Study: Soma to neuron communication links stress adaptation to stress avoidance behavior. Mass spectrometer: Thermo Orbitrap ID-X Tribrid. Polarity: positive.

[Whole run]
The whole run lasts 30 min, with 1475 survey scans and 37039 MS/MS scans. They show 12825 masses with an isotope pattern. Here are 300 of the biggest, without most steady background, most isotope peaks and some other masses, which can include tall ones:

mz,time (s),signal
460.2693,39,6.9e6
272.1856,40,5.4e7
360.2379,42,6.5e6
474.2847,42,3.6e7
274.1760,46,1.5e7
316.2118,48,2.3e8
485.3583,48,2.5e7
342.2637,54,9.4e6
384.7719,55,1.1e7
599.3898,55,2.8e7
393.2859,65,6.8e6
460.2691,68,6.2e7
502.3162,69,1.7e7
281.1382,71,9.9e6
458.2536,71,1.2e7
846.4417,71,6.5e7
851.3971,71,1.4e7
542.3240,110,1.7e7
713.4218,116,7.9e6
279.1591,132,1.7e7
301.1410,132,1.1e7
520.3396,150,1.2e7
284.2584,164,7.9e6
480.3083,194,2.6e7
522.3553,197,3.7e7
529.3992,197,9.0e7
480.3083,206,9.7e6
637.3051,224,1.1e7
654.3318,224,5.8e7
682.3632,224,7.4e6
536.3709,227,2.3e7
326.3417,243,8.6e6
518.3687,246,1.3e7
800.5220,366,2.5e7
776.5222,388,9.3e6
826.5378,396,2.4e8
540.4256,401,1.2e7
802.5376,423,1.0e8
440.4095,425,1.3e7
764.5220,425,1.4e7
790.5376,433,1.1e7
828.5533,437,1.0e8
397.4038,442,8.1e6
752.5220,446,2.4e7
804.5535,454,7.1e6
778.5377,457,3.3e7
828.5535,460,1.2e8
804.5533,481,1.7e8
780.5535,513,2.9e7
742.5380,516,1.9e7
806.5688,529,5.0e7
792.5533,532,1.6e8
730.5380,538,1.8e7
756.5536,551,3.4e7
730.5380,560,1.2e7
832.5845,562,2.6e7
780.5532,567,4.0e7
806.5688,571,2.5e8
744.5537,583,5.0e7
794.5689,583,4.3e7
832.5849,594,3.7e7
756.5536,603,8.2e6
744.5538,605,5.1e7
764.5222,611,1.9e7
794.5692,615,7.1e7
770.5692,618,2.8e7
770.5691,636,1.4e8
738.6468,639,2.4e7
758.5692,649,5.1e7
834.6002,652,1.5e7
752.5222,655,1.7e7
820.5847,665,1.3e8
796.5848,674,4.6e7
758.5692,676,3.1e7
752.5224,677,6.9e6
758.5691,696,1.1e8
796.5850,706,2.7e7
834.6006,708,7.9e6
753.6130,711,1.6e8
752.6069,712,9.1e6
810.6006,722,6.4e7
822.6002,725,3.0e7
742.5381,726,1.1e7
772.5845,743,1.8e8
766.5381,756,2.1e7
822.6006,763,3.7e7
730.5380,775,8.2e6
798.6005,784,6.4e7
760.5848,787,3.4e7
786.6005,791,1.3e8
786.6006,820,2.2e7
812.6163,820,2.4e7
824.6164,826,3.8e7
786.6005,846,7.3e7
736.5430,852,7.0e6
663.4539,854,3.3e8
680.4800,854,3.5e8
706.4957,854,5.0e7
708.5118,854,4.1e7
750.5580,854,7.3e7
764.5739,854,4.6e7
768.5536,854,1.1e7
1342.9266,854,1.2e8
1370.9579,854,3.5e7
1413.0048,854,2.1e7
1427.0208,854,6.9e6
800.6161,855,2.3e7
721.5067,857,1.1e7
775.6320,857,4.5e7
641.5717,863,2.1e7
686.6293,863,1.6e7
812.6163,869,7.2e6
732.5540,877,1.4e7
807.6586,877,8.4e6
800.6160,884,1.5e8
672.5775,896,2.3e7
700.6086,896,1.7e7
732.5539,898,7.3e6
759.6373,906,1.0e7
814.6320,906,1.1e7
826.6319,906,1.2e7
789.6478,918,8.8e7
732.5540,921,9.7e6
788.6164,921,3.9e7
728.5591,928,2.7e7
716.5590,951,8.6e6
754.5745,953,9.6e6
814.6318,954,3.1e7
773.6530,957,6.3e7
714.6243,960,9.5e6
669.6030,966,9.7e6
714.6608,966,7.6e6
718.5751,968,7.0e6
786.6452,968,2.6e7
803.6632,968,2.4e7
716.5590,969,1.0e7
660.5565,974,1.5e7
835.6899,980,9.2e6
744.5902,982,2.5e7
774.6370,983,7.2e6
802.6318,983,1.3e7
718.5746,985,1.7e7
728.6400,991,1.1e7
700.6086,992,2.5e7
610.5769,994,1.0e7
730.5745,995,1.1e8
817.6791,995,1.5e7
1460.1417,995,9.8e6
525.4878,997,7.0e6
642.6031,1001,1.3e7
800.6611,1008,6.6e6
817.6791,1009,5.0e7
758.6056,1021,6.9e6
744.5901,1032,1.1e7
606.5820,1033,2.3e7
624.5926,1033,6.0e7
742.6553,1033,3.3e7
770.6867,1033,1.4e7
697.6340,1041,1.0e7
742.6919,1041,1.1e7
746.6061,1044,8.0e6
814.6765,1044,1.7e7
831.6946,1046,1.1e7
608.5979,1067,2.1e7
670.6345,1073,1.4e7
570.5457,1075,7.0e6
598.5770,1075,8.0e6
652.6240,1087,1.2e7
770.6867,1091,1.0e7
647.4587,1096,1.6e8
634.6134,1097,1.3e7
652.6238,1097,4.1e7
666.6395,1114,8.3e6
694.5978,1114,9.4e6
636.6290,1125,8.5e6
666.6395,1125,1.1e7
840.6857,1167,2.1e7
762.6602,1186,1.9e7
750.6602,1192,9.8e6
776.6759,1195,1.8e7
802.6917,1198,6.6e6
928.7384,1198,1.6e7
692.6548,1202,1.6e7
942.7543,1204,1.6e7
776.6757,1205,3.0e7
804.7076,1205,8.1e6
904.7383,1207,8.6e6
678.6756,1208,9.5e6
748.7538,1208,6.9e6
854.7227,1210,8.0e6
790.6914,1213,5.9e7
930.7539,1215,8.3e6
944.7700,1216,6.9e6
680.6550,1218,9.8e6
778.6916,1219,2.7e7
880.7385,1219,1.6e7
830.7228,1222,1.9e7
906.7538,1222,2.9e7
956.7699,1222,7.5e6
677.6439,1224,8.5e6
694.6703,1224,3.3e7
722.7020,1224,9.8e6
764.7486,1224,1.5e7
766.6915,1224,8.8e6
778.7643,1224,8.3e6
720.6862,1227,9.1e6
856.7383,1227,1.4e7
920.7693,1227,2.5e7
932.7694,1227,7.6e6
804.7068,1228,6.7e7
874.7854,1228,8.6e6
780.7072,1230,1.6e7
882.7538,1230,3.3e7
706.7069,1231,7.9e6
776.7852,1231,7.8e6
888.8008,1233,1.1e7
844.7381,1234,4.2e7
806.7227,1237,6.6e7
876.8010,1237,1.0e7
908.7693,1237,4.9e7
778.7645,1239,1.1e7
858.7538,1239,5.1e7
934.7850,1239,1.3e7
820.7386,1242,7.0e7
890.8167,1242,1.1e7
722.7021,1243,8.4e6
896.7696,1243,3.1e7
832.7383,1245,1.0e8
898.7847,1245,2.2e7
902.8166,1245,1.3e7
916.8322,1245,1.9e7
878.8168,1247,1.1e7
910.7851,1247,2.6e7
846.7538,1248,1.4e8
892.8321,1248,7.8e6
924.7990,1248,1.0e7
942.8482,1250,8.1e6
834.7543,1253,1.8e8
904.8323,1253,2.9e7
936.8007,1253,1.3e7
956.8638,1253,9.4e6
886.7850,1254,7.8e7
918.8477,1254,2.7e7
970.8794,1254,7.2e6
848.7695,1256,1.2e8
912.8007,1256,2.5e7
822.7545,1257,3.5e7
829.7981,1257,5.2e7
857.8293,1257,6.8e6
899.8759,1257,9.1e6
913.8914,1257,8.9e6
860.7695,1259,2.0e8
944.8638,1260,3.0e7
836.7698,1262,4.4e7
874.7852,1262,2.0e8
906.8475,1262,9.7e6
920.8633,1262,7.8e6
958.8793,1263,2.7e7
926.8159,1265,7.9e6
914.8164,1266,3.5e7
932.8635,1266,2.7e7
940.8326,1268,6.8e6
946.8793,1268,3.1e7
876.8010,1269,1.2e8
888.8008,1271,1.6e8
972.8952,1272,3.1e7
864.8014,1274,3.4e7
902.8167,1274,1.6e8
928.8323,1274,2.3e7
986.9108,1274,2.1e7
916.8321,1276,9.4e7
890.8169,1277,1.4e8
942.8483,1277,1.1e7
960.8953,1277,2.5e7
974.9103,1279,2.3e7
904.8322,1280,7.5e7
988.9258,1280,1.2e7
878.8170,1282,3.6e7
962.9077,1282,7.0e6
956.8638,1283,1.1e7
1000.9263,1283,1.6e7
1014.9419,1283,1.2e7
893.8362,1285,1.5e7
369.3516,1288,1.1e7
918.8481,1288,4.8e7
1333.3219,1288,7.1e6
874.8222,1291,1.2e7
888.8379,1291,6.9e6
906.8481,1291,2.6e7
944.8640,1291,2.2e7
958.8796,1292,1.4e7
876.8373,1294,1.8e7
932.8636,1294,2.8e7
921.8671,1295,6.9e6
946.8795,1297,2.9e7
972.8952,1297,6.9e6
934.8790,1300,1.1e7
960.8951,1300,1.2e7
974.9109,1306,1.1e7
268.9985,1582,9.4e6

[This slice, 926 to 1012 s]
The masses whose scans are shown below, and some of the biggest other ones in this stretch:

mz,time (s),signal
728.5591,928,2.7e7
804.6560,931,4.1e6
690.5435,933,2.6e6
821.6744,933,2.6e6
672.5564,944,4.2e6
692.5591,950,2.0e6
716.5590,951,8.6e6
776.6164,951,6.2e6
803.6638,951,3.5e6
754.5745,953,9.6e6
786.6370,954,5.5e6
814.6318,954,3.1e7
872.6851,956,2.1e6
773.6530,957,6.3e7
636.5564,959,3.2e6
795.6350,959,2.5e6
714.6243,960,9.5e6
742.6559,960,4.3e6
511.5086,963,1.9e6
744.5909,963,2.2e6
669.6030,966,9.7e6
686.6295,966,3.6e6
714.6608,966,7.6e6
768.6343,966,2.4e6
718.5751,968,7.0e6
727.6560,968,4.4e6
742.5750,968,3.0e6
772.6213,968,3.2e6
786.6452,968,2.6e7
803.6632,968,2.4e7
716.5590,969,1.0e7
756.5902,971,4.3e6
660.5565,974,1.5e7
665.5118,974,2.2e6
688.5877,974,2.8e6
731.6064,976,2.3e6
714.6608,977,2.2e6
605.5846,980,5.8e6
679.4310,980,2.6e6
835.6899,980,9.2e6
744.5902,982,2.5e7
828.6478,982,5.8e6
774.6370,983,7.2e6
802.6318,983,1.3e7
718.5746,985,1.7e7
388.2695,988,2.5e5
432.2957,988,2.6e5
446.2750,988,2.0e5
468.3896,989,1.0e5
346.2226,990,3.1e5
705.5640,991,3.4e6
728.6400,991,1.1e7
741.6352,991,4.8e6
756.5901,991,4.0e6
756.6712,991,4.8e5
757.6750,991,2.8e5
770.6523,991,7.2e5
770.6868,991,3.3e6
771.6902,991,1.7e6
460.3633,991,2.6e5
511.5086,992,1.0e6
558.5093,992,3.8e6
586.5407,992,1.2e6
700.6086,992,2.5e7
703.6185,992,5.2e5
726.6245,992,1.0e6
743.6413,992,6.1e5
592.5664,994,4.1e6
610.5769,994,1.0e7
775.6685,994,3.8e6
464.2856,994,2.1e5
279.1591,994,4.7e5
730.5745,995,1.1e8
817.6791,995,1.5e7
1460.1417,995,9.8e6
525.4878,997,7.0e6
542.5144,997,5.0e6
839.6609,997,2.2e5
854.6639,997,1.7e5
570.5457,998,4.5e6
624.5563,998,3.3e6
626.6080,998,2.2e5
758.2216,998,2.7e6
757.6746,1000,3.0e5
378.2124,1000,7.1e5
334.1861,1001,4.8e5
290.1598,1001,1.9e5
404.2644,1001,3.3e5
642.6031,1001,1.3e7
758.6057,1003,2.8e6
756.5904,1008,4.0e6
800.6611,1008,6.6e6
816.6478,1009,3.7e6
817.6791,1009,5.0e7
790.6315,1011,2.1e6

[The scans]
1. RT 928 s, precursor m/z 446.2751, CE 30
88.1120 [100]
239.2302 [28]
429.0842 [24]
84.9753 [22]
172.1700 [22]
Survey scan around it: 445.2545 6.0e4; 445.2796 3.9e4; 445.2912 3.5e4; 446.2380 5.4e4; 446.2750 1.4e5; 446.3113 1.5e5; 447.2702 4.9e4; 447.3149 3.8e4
Ion formula probably C22H40NO8+. This scan alone may not settle the call. The spectrum may be mixed.
Assigned peaks: m/z 88.1120 C5H14N+; m/z 172.1700 C10H22NO+

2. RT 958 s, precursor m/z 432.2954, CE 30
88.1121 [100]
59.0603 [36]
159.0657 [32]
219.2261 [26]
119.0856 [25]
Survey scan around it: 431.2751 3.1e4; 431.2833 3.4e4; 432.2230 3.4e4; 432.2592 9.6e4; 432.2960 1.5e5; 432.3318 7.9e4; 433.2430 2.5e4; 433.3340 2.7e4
Ion formula probably C22H42NO7+. This scan alone may not settle the call. The spectrum may be mixed.
Assigned peaks: m/z 88.1121 C5H14N+; m/z 119.0856 C9H11+; m/z 159.0657 C7H11O4+

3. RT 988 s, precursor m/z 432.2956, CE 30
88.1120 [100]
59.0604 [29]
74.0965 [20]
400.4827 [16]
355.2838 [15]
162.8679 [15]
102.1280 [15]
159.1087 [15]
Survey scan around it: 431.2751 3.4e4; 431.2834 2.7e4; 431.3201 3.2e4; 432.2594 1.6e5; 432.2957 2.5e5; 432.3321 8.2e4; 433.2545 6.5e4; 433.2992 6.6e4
Ion formula probably C22H42NO7+. This scan alone may not settle the call. The spectrum may be mixed.
Assigned peaks: m/z 74.0965 C4H12N+; m/z 88.1120 C5H14N+; m/z 102.1280 C6H16N+; m/z 355.2838 C21H39O4+ (CH3NO3 lost)

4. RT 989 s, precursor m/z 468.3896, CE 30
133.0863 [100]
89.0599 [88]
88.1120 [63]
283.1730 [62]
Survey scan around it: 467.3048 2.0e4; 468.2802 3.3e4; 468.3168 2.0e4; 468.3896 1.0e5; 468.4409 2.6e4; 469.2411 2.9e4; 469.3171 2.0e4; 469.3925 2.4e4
Ion formula probably C24H54NO7+. The spectrum may be mixed.

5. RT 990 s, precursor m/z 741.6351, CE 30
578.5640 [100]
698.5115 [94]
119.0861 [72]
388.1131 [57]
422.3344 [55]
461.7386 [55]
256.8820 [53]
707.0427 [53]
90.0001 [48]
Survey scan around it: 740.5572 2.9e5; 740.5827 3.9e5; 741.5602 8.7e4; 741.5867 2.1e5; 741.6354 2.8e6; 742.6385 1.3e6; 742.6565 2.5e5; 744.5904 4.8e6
Composition C43H85N2O7+; not identified further. Another ion of the same compound would help confirm this.

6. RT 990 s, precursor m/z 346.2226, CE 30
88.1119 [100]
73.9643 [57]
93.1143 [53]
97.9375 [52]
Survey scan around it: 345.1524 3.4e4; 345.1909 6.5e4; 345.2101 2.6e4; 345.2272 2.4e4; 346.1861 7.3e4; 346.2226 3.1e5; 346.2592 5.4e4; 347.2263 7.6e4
Ion formula probably C17H32NO6+. This scan alone may not settle the call. Much of the strong signal is not assigned to this ion.

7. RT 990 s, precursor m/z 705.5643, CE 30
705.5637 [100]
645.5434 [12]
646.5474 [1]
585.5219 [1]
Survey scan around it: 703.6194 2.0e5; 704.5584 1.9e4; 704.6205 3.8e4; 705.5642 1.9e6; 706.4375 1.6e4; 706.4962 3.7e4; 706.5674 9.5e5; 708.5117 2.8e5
Likely formula C41H78O7 ([M+Na]+, ion C41H78NaO7+). Another ion of the same compound would help confirm this.

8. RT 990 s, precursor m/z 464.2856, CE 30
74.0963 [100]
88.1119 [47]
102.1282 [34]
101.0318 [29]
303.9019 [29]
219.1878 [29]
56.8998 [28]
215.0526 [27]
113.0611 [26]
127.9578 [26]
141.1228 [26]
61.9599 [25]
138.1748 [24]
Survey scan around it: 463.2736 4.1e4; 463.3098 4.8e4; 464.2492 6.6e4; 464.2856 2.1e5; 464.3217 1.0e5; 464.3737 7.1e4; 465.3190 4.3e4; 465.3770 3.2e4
Ion formula probably C22H42NO9+. Another ion of the same compound would help confirm this. Much of the strong signal is not assigned to this ion. The spectrum may be mixed.

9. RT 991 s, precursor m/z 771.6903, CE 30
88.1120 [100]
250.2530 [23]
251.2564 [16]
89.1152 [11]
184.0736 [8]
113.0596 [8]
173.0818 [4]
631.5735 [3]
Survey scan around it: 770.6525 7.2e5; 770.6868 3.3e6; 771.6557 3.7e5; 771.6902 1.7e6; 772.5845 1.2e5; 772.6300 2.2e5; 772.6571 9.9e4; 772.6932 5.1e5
Small ions: 113.0596 C6H9O2+, 88.1120 C5H14N+.

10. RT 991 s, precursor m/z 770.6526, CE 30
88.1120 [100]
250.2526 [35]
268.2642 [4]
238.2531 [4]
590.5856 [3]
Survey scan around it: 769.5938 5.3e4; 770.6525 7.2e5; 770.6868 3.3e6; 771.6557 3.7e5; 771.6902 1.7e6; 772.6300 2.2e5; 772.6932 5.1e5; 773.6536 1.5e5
Probably HexCer 39:1;O2, C45H87NO8, as [M+H]+. The spectrum may be mixed.
Assigned peaks: m/z 88.1120 C5H14N+; m/z 250.2526 C17H32N+

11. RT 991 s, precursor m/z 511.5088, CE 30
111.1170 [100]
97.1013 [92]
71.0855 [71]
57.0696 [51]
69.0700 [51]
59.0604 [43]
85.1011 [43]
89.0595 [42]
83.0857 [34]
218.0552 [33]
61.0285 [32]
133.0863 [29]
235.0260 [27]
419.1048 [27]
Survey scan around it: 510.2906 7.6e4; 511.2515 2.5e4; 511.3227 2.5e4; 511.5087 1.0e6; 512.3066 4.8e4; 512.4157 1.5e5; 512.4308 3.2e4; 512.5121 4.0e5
Likely formula C33H66O3 ([M+H]+, ion C33H67O3+).
Assigned peaks: m/z 57.0696 C4H9+; m/z 61.0285 C2H5O2+; m/z 69.0700 C5H9+; m/z 71.0855 C5H11+; m/z 83.0857 C6H11+; m/z 85.1011 C6H13+; m/z 97.1013 C7H13+; m/z 111.1170 C8H15+

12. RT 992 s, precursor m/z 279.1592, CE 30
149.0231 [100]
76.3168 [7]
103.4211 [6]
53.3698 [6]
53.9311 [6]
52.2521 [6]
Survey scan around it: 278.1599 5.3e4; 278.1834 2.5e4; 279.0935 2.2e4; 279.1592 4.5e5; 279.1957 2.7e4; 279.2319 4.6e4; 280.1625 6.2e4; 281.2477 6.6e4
Composition C16H23O4+; not identified further. Likely class: Benzene and substituted derivatives. This scan alone may not settle the call.
Assigned peaks: m/z 149.0231 C8H5O3+
Structure candidates for C16H22O4 [M+H]+, most likely first: Dibutyl phthalate, CCCCOC(=O)c1ccccc1C(=O)OCCCC: 23%; Diisobutyl phthalate, CC(C)COC(=O)c1ccccc1C(=O)OCC(C)C: 4%; Octyl hydrogen phthalate, CCCCCCCCOC(=O)c1ccccc1C(=O)O: 3%; not listed: 70%

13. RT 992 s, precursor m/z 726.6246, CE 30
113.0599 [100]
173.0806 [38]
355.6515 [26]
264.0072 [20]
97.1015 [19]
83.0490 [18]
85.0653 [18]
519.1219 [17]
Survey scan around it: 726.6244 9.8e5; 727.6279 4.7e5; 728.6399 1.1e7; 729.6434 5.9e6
Ranked ion formulas (unconfirmed): C43H84NO7+ 0.73. The first would be C43H83NO7 as [M+H]+. Under C43H84NO7+: assigned ions: 173.0806 C8H13O4+, 113.0599 C6H9O2+, 97.1015 C7H13+, 85.0653 C5H9O+, 83.0490 C5H7O+.

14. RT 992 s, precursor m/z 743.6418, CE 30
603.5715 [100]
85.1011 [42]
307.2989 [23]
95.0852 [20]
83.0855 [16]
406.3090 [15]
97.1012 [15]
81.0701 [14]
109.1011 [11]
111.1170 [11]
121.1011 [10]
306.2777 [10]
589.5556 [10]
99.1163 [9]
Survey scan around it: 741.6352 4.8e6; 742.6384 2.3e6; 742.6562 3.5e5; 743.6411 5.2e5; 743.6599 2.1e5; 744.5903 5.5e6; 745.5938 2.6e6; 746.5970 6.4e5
Small ions: 121.1011 C9H13+, 111.1170 C8H15+, 109.1011 C8H13+, 99.1163 C7H15+, 97.1012 C7H13+, 95.0852 C7H11+, 85.1011 C6H13+, 83.0855 C6H11+, 81.0701 C6H9+. Ranked ion formulas (unconfirmed): C43H88N2O5P+ 0.25.

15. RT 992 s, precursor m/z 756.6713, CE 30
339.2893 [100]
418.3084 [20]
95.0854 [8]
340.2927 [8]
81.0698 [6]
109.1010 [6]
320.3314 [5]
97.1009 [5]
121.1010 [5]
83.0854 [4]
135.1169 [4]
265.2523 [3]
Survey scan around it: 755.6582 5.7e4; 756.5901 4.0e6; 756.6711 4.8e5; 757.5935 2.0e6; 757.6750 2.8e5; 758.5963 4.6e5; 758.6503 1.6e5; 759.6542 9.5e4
Ranked ion formulas (unconfirmed): C45H90NO7+ 0.85. Under C45H90NO7+: peaks explained: 339.2893 C21H39O3+, 320.3314 C22H42N+, 135.1169 C10H15+, 121.1010 C9H13+, 109.1010 C8H13+, 97.1009 C7H13+, 95.0854 C7H11+, 83.0854 C6H11+, 81.0698 C6H9+. The spectrum may be mixed.

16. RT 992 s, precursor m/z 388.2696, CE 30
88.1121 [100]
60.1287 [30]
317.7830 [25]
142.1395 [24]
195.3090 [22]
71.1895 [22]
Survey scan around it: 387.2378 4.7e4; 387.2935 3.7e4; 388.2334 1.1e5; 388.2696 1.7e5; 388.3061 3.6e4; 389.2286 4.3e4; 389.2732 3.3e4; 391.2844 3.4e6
Ion formula probably C20H38NO6+. Another ion of the same compound would help confirm this. Much of the strong signal is not assigned to this ion. The spectrum may be mixed.

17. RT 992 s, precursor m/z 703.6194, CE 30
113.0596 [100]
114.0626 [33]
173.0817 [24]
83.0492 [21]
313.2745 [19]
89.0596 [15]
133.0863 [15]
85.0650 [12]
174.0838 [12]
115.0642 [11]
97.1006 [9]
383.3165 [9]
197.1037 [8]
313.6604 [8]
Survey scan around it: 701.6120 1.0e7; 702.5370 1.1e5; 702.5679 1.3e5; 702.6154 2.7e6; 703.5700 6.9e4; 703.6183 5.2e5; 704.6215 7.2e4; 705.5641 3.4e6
Small ions: 173.0817 C9H9N4+, 113.0596 C6H9O2+, 97.1006 C7H13+, 89.0596 C4H9O2+, 85.0650 C5H9O+, 83.0492 C5H7O+. Commonly read as 89.0596 (polyethylene glycol unit), though other structures fit.

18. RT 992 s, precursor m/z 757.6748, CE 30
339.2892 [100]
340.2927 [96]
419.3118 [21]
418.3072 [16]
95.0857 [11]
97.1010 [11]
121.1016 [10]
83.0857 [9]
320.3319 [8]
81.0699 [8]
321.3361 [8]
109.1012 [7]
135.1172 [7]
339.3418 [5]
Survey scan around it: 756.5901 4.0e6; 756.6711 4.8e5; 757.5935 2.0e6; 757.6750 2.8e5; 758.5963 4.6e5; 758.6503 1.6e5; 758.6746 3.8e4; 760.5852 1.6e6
Likely siloxane background ion. This scan alone may not settle the call. The spectrum may be mixed.

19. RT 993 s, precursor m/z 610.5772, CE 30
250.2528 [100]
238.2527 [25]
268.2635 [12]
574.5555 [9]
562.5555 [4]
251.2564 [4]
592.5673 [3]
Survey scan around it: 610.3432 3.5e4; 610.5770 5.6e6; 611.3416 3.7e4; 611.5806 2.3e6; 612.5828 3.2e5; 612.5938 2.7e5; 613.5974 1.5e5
[M+H]+ of Cer 38:1;O3, C38H75NO4.
Assigned peaks: m/z 238.2527 C16H32N+; m/z 250.2528 C17H32N+; m/z 268.2635 C17H34NO+; m/z 562.5555 C37H72NO2+ (CH4O2 lost); m/z 574.5555 C38H72NO2+ (2 H2O lost)

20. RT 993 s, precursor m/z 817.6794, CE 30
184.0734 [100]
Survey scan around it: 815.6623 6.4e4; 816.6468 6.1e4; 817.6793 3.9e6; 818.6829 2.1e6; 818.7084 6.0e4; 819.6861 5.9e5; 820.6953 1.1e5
Ion formula probably C46H94N2O7P+. Another ion of the same compound would help confirm this.
Assigned peaks: m/z 184.0734 C5H15NO4P+

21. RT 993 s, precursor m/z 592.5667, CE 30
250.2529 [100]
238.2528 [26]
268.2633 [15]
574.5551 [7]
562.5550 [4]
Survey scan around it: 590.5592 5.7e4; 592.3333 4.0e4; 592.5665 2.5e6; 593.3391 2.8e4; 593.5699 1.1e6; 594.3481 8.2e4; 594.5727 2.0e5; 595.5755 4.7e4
Appears at about the same time as scan 19, and the two masses fit one molecule, C38H75NO4, as [M+H]+ there and [M+H-H2O]+ here. Going by this scan only: Tentatively the lipid Cer 38:2;O2 (C38H73NO3, [M+H]+).
Assigned peaks: m/z 238.2528 C16H32N+; m/z 250.2529 C17H32N+; m/z 268.2633 C17H34NO+; m/z 562.5550 C37H72NO2+ (CH2O lost); m/z 574.5551 C38H72NO2+ (H2O lost)

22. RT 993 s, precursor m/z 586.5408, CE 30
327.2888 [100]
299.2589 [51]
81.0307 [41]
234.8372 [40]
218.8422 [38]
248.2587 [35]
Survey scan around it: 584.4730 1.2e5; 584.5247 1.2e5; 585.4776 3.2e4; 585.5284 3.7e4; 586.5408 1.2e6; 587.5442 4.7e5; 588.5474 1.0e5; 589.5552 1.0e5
Ion formula probably C35H72NO5+.

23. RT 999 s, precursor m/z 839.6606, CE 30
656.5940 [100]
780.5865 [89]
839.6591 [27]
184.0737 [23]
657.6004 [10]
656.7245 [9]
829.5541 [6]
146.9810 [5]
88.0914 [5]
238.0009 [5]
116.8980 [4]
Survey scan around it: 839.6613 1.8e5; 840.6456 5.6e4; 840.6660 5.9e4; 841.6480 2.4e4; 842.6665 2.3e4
Probably SM 41:1;O3, C46H93N2O7P, as [M+Na]+.
Assigned peaks: m/z 146.9810 C2H5NaO4P+; m/z 656.5940 C41H79NNaO3+; m/z 780.5865 C43H84NNaO7P+ (C3H9N lost); m/z 839.6591 C46H93N2NaO7P+ (precursor)

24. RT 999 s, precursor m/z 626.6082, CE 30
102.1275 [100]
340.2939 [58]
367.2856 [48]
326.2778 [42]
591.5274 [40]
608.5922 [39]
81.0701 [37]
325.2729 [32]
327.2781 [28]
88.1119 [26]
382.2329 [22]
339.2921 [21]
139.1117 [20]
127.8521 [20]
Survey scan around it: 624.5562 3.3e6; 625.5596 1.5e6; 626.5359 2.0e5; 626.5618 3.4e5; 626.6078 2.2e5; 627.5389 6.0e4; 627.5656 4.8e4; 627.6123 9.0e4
Ion formula probably C39H80NO4+. This scan alone may not settle the call. The spectrum may be mixed.

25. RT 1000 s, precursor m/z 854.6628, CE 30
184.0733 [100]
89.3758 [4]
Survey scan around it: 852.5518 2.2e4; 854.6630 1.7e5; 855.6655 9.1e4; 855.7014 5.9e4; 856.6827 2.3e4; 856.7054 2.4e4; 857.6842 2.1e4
Ion formula probably C49H93NO8P+. Likely class: Glycerophospholipids. This scan alone may not settle the call.
Assigned peaks: m/z 184.0733 C5H15NO4P+

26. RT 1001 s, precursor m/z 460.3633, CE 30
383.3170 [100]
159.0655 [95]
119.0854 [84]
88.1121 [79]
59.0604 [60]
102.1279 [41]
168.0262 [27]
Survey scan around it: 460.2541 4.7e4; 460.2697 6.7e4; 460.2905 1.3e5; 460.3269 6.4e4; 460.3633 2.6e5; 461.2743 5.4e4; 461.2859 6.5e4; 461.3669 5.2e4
Composition C25H50NO6+; not identified further. The spectrum may be mixed.
Assigned peaks: m/z 119.0854 C9H11+; m/z 159.0655 C7H11O4+

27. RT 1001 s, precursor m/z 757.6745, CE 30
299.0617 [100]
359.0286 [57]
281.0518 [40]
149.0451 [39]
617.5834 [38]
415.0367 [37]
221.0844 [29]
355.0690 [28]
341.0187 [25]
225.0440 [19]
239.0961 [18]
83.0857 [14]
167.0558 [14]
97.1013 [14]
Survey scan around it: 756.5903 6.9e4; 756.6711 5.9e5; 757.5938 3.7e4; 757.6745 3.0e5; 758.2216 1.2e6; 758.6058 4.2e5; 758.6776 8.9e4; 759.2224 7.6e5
Small ions: 167.0558 C6H7N4O2+, 149.0451 C6H5N4O+, 97.1013 C7H13+, 83.0857 C6H11+. The spectrum may be mixed.

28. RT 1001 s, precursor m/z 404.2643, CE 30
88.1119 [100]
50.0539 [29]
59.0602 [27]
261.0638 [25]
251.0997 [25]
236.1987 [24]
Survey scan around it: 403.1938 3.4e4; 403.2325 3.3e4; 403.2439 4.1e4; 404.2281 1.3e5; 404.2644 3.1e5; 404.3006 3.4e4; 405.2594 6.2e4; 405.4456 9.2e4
Ion formula probably C20H38NO7+. This scan alone may not settle the call.
Assigned peaks: m/z 88.1119 C5H14N+

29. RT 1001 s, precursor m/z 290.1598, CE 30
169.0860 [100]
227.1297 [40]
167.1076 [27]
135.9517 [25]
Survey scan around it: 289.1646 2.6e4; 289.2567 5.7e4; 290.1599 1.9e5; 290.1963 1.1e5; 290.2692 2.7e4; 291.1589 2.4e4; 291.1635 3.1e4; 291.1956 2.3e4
Ion formula probably C13H24NO6+.
Assigned peaks: m/z 169.0860 C9H13O3+
Structure candidates for C13H23NO6 [M+H]+, most likely first: diethyl 2-[(2S)-4-methyl-1-nitropentan-2-yl]propanedioate, CCOC(=O)C(C(=O)OCC)C(CC(C)C)C[N+](=O)[O-]: 26%; not listed: 74%

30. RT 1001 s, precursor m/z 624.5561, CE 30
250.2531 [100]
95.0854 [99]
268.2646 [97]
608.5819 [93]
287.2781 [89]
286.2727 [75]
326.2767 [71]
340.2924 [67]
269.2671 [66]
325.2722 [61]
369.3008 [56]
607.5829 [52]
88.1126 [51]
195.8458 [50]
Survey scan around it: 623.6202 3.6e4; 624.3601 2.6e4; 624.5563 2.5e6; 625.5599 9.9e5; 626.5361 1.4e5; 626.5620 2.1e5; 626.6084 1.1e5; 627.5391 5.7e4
Ion formula probably C38H74NO5+.

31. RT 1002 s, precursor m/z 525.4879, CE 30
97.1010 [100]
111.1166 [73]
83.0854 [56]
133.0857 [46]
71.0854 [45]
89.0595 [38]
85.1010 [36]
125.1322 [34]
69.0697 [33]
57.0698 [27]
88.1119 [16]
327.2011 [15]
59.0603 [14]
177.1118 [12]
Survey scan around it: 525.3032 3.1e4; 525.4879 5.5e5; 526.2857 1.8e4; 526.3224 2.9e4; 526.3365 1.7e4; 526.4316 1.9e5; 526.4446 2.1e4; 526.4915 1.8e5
Small ions: 133.0857 C6H13O3+, 125.1322 C9H17+, 111.1166 C8H15+, 97.1010 C7H13+, 89.0595 C4H9O2+, 88.1119 C5H14N+, 85.1010 C6H13+, 83.0854 C6H11+, 71.0854 C5H11+, 69.0697 C5H9+, 59.0603 C2H7N2+, 57.0698 C4H9+. Commonly read as 133.0857 (polyethylene glycol unit), 89.0595 (polyethylene glycol unit), though other structures fit.

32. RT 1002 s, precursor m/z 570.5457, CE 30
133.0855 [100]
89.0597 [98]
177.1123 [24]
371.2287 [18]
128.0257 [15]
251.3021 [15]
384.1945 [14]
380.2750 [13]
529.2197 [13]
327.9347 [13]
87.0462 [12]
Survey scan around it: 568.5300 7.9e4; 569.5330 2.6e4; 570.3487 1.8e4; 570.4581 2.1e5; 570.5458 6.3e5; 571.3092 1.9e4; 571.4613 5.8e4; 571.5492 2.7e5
Ion formula probably C35H72NO4+. This scan alone may not settle the call.

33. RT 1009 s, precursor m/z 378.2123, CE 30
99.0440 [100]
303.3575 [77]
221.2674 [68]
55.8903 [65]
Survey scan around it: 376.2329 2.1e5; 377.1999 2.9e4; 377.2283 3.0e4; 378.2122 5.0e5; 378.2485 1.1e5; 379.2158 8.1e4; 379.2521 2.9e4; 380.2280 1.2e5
Composition C17H32NO8+; not identified further. This scan alone may not settle the call. Much of the strong signal is not assigned to this ion.

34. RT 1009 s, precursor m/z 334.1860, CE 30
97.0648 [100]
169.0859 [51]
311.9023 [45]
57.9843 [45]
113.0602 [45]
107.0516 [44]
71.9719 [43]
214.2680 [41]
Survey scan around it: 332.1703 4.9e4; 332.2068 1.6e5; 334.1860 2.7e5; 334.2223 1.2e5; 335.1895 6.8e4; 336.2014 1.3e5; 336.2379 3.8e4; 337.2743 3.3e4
Ion formula probably C15H28NO7+. This scan alone may not settle the call. Much of the strong signal is not assigned to this ion.

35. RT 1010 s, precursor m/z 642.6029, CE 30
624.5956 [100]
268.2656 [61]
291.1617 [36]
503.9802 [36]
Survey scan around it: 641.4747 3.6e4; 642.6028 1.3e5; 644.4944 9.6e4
Ion formula probably C39H80NO5+.

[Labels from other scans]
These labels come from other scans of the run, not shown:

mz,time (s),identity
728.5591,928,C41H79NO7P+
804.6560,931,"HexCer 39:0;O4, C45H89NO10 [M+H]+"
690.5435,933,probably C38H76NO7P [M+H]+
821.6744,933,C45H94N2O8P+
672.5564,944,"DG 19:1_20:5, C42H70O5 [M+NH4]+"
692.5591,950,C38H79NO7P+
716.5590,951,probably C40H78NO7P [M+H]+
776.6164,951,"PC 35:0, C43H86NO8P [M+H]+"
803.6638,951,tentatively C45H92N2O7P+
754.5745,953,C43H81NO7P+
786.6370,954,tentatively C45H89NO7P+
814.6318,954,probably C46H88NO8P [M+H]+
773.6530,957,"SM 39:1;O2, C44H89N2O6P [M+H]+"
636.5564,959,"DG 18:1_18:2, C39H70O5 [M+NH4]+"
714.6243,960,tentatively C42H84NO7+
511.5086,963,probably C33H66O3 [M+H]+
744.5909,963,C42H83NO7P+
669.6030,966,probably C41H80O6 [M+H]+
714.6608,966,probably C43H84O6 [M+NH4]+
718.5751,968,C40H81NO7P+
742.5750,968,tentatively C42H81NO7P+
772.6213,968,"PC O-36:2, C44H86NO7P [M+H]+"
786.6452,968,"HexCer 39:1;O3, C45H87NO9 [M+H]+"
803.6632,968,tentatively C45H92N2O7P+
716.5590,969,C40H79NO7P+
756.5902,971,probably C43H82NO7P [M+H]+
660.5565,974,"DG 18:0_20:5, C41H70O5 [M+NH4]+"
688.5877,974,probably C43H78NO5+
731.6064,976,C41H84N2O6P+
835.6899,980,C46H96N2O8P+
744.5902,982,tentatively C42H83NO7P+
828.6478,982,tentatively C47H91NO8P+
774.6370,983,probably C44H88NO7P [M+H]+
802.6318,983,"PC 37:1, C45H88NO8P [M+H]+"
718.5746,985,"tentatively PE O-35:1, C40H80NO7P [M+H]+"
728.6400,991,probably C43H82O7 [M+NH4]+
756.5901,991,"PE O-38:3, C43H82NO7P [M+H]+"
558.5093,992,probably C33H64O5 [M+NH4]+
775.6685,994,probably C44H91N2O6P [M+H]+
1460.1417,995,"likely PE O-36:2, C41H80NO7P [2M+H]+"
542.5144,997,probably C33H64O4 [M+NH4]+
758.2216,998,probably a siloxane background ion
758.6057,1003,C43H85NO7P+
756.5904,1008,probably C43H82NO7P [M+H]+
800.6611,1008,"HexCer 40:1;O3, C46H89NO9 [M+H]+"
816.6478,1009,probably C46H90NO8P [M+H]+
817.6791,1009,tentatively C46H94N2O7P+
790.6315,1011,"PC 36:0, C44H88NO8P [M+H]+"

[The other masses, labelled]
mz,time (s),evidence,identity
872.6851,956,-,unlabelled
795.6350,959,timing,probably [M+Na]+ of the molecule that gives 773.6530 (SM 39:1;O2)
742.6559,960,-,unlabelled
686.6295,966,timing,probably [M+NH4]+ of the molecule that gives 669.6030 (C41H80O6)
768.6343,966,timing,probably [M+H-H2O]+ of the molecule that gives 786.6452 (HexCer 39:1;O3)
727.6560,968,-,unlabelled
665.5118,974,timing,probably [M+Na]+ of the molecule that gives 660.5565 (DG 18:0_20:5)
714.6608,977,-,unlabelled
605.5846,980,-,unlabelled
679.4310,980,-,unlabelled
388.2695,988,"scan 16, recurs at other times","tentatively C20H38NO6+ (the spectrum may be mixed) (perhaps background, or a peak's tail)"
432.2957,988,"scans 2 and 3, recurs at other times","tentatively C22H42NO7+ (the spectrum may be mixed) (perhaps background, or a peak's tail)"
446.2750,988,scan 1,tentatively C22H40NO8+ (the spectrum may be mixed)
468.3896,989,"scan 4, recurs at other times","tentatively C24H54NO7+ (the spectrum may be mixed) (perhaps background, or a peak's tail)"
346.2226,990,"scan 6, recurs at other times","tentatively C17H32NO6+ (the spectrum may be mixed) (perhaps background, or a peak's tail)"
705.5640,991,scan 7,probably C41H78O7 [M+Na]+
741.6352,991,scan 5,probably C43H85N2O7+
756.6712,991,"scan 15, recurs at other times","unlabelled (perhaps background, or a peak's tail)"
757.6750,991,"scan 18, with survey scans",probably an isotope peak of 756.6712
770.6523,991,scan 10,"likely HexCer 39:1;O2, C45H87NO8 [M+H]+ (the spectrum may be mixed)"
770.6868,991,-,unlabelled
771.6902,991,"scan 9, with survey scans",probably an isotope peak of 770.6868
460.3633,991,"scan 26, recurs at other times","C25H50NO6+ (the spectrum may be mixed) (perhaps background, or a peak's tail)"
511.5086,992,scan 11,probably C33H66O3 [M+H]+
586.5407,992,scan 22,tentatively C35H72NO5+
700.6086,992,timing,probably [M+NH4]+ of the molecule that gives 705.5640 (C41H78O7)
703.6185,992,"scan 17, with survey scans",probably an isotope peak of 700.6086
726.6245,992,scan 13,unlabelled
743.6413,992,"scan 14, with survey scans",probably an isotope peak of 741.6352
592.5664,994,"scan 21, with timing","tentatively Cer 38:2;O2, C38H73NO3 [M+H]+, though it may just be [M+H-H2O]+ of the molecule that gives 610.5769 (Cer 38:1;O3)"
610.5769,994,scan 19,"Cer 38:1;O3, C38H75NO4 [M+H]+"
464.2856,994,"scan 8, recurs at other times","tentatively C22H42NO9+ (the spectrum may be mixed) (perhaps background, or a peak's tail)"
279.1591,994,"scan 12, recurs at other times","probably C16H23O4+ (perhaps background, or a peak's tail)"
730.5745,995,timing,probably [M+H]+ of the molecule that gives 1460.1417 (likely PE O-36:2)
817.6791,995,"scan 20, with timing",probably [M+H]+ of the molecule that gives 839.6609 (likely SM 41:1;O3)
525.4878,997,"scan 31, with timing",probably [M+H]+ of the molecule that gives 542.5144 (C33H64O4)
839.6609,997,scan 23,"likely SM 41:1;O3, C46H93N2O7P [M+Na]+"
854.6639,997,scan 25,tentatively C49H93NO8P+
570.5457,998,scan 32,tentatively C35H72NO4+
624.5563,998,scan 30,tentatively C38H74NO5+
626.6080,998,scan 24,tentatively C39H80NO4+ (the spectrum may be mixed)
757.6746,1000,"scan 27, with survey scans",probably an isotope peak of 756.6711
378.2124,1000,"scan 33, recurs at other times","probably C17H32NO8+ (the spectrum may be mixed) (perhaps background, or a peak's tail)"
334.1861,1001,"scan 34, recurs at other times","tentatively C15H28NO7+ (the spectrum may be mixed) (perhaps background, or a peak's tail)"
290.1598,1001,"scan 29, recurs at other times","tentatively C13H24NO6+ (perhaps background, or a peak's tail)"
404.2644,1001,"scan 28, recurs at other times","tentatively C20H38NO7+ (perhaps background, or a peak's tail)"
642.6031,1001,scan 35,tentatively C39H80NO5+

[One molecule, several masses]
- At 957 s, 2 masses probably come from one molecule, SM 39:1;O2 (C44H89N2O6P): 773.6530 [M+H]+ and 795.6350 [M+Na]+.
- At 966 s, 2 masses probably come from one molecule, C41H80O6: 669.6030 [M+H]+ and 686.6295 [M+NH4]+.
- At 968 s, 2 masses probably come from one molecule, HexCer 39:1;O3 (C45H87NO9): 786.6452 [M+H]+ and 768.6343 [M+H-H2O]+.
- At 974 s, 2 masses probably come from one molecule, DG 18:0_20:5 (C41H70O5): 660.5565 [M+NH4]+ and 665.5118 [M+Na]+.
- At 991 s, 2 masses probably come from one molecule, C41H78O7: 705.5640 [M+Na]+ and 700.6086 [M+NH4]+.
- At 995 s, 2 masses probably come from one molecule, likely PE O-36:2 (C41H80NO7P): 1460.1417 [2M+H]+ and 730.5745 [M+H]+.
- At 997 s, 2 masses probably come from one molecule, likely SM 41:1;O3 (C46H93N2O7P): 839.6609 [M+Na]+ and 817.6791 [M+H]+.
- At 997 s, 2 masses probably come from one molecule, C33H64O4: 542.5144 [M+NH4]+ and 525.4878 [M+H]+.